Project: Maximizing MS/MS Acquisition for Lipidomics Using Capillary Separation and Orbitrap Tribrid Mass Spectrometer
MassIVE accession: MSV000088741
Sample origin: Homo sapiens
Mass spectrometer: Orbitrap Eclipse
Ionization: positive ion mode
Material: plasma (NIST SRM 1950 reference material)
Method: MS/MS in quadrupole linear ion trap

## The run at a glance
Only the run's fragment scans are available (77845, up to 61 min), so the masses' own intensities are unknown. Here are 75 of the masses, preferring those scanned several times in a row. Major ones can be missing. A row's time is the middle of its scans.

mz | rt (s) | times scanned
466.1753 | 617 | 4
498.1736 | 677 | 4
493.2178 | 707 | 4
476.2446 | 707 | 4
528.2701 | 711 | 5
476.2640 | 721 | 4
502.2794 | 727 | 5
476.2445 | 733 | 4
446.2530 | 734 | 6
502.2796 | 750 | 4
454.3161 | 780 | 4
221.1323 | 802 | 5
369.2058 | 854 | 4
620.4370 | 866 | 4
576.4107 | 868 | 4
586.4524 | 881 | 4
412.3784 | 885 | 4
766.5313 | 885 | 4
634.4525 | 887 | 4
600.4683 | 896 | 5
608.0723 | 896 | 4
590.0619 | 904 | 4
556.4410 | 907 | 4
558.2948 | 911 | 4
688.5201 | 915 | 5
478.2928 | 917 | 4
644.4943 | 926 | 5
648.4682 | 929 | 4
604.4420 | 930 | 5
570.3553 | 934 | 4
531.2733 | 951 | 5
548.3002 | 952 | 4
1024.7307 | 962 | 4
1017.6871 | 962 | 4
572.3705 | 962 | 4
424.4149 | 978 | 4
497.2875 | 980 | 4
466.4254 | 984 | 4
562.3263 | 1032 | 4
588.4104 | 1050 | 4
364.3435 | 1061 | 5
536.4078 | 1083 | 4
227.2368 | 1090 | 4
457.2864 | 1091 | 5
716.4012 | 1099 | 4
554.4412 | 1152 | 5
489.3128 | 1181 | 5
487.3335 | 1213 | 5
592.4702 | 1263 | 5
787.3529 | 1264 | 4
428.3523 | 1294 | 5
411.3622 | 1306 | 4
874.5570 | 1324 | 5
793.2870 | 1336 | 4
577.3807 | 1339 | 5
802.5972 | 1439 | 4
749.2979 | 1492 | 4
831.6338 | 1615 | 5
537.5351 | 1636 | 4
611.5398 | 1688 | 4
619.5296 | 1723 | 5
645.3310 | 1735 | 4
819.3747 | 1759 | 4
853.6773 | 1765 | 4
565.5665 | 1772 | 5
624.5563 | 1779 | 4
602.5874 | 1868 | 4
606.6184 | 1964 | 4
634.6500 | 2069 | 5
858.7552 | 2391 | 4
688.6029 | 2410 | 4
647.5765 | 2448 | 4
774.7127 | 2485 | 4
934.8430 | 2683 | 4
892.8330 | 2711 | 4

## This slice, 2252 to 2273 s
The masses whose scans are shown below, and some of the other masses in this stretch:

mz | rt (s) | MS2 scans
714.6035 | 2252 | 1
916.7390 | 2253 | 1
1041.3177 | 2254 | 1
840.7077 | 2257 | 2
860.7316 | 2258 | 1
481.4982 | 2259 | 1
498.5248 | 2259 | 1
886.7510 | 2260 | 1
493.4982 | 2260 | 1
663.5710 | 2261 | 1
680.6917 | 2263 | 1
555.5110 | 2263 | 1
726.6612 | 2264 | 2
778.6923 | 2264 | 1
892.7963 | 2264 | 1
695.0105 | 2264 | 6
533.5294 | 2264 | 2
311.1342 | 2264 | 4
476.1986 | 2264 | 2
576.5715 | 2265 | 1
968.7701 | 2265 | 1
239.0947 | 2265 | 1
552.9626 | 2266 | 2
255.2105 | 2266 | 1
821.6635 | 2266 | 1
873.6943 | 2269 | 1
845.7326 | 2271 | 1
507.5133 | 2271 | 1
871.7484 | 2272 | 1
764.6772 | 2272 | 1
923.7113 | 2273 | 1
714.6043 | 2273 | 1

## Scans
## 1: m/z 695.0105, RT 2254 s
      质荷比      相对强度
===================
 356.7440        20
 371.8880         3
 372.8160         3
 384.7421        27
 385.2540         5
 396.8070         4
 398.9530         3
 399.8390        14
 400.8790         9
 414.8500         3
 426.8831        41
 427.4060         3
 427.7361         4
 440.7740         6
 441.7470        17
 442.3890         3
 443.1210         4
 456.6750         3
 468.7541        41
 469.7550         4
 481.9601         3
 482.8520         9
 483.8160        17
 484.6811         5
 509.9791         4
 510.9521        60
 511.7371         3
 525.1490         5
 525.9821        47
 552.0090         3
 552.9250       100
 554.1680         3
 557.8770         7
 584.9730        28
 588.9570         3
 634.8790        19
Likely inorganic or metal-containing ion.

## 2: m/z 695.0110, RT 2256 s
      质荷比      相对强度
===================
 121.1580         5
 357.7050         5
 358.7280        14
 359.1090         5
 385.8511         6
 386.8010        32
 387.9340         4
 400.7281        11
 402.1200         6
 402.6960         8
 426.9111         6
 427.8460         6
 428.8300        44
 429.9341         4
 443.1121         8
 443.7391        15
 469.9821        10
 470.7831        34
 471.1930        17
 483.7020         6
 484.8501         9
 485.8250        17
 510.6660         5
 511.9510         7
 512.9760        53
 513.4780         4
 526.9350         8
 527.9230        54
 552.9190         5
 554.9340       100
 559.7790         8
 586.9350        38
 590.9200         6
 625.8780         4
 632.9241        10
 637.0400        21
Likely inorganic or metal-containing ion.

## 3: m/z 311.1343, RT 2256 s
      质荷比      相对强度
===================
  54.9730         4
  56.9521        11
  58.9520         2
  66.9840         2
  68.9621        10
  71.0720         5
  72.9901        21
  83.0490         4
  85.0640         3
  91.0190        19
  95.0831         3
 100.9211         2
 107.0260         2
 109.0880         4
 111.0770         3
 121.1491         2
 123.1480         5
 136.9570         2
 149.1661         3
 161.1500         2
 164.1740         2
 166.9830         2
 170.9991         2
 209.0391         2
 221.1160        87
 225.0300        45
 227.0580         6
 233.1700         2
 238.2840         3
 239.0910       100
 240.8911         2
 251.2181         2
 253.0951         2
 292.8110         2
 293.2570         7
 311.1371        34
Likely siloxane background ion. This scan alone may not settle the call.

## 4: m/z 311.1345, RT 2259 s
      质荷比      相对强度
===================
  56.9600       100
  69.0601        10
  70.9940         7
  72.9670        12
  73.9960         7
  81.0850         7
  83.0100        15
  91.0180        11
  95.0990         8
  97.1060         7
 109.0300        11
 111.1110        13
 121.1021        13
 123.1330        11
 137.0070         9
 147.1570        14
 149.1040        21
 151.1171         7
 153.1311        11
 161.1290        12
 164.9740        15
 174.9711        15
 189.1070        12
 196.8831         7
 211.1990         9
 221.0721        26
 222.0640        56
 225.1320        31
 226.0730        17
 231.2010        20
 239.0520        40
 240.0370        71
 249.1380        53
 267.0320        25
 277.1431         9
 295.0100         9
Likely siloxane background ion. This scan alone may not settle the call.

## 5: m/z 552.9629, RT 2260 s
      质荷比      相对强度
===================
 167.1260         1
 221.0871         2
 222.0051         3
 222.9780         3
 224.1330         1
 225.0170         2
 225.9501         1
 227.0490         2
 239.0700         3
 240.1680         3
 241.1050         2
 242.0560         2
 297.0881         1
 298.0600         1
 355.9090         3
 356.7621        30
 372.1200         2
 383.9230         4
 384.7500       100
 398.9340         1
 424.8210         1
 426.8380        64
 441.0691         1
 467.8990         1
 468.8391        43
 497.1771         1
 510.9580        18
Likely inorganic or metal-containing ion.

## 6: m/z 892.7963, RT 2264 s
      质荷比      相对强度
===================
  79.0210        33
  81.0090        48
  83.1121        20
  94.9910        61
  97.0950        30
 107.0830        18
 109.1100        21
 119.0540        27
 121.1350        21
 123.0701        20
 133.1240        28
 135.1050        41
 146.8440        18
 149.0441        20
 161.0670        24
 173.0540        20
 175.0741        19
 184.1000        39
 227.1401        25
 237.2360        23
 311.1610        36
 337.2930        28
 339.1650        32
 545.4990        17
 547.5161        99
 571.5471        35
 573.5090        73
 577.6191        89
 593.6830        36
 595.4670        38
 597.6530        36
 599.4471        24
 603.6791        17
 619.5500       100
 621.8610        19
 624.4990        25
Not annotated.

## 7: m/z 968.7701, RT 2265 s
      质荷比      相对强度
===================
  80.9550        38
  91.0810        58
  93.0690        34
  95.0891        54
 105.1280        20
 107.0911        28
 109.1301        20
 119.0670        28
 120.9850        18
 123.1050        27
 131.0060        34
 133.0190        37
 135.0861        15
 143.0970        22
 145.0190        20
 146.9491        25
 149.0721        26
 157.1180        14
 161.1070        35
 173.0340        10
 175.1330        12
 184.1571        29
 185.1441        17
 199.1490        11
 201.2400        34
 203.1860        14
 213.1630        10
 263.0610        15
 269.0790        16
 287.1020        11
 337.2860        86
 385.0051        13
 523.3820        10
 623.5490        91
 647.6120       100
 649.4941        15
Tentative composition C63H102NO6+. Much of the strong signal is not assigned to this ion.

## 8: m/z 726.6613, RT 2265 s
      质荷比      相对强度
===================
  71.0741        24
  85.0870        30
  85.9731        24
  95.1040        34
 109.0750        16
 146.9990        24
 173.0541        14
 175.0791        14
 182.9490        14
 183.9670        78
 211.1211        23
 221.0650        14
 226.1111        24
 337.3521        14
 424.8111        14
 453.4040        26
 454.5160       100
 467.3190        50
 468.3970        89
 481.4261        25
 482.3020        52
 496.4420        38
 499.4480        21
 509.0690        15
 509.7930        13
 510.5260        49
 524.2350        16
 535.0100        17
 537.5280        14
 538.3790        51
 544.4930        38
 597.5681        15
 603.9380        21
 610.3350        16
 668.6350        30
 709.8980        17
Tentative composition C44H88NO6+. Much of the strong signal is not assigned to this ion.

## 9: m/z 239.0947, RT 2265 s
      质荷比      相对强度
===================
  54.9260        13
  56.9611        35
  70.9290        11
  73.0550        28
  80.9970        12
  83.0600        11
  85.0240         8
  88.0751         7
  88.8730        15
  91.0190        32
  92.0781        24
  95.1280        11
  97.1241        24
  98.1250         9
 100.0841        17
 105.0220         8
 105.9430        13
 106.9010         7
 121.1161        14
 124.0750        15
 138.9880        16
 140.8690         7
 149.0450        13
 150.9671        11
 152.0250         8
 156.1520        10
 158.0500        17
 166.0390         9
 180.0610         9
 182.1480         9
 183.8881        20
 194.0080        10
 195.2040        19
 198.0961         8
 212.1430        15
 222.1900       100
Not annotated.

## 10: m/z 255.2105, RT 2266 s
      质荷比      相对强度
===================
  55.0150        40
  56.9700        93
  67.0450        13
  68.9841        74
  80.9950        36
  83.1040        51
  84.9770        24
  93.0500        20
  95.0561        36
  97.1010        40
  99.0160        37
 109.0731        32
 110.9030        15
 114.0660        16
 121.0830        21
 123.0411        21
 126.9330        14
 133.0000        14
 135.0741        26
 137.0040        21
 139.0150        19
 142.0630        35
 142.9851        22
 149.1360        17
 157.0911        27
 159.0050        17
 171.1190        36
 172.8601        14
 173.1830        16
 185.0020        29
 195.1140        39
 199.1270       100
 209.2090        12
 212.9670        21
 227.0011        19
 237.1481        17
No annotation.

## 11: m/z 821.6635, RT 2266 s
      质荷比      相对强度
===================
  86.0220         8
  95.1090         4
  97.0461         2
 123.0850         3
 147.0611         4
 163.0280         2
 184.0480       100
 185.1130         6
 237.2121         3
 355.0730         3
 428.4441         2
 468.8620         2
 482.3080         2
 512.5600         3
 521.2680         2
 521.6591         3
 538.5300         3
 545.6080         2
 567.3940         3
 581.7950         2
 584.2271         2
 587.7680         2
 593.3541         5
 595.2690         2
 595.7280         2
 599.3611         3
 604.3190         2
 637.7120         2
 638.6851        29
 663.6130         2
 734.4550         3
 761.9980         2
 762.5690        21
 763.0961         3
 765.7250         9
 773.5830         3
Tentative composition C51H90NaO6+.
Assigned peaks:
  184.0480 = C10H9NaO2+•

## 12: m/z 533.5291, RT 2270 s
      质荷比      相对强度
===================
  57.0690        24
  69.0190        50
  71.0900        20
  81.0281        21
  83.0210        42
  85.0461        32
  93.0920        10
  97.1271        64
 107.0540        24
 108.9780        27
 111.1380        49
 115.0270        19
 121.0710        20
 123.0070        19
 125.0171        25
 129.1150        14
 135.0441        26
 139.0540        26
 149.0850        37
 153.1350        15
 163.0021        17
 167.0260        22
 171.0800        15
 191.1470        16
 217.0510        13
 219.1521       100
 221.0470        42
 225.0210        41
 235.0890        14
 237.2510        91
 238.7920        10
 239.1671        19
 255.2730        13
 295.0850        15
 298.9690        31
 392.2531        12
Tentative composition C36H69O2+. Much of the strong signal is not assigned to this ion.

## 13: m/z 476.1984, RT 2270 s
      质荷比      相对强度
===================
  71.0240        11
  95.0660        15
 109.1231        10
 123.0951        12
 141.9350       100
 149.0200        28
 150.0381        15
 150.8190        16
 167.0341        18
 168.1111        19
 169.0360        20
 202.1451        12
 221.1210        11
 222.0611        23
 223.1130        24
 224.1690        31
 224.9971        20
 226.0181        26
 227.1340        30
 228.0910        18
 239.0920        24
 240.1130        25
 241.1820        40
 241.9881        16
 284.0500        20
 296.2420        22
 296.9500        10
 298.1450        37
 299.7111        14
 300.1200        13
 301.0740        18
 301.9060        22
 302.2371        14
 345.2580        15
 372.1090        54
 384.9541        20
No annotation.

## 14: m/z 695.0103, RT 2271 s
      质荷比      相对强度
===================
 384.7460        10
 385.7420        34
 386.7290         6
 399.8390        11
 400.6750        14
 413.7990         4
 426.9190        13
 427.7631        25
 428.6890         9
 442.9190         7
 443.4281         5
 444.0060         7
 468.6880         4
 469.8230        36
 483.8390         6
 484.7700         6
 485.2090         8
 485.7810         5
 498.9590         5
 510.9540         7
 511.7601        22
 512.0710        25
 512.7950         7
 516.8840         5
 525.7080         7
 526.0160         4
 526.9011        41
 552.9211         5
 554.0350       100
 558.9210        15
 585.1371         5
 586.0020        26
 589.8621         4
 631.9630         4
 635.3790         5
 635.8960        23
Likely inorganic or metal-containing ion.

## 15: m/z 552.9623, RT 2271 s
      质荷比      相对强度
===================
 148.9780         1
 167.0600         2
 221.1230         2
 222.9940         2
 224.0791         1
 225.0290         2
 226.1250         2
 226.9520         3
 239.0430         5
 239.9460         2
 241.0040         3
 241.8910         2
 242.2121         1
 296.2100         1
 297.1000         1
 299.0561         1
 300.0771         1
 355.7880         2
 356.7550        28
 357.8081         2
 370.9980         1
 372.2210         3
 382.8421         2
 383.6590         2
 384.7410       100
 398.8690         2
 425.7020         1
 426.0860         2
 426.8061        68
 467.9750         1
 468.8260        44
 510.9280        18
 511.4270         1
Likely inorganic or metal-containing ion.

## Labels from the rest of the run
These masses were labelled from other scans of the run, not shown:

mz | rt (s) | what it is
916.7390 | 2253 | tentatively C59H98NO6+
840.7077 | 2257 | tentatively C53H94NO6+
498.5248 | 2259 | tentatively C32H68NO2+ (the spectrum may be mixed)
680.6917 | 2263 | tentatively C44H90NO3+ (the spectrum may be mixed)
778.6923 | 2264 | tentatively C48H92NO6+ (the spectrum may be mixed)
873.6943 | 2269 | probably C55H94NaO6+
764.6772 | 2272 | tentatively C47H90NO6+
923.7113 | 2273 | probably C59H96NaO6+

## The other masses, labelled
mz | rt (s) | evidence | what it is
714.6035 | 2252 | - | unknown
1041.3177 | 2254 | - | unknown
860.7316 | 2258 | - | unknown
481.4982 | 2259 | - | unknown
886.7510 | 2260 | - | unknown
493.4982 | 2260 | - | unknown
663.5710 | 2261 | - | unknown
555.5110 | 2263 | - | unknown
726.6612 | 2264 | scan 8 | tentatively C44H88NO6+ (the spectrum may be mixed)
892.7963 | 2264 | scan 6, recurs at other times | unknown (perhaps background, or a peak's tail)
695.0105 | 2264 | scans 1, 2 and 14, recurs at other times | probably an inorganic or metal-containing ion (perhaps background, or a peak's tail)
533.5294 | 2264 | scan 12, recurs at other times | tentatively C36H69O2+ (the spectrum may be mixed) (perhaps background, or a peak's tail)
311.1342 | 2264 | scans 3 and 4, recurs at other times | probably a siloxane background ion (perhaps background, or a peak's tail)
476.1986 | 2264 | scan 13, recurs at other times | unknown (perhaps background, or a peak's tail)
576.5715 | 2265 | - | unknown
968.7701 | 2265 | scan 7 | tentatively C63H102NO6+ (the spectrum may be mixed)
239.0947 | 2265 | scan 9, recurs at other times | unknown (perhaps background, or a peak's tail)
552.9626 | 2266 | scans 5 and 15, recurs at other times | probably an inorganic or metal-containing ion (perhaps background, or a peak's tail)
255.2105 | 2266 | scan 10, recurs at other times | unknown (perhaps background, or a peak's tail)
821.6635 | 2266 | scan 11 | tentatively C51H90NaO6+
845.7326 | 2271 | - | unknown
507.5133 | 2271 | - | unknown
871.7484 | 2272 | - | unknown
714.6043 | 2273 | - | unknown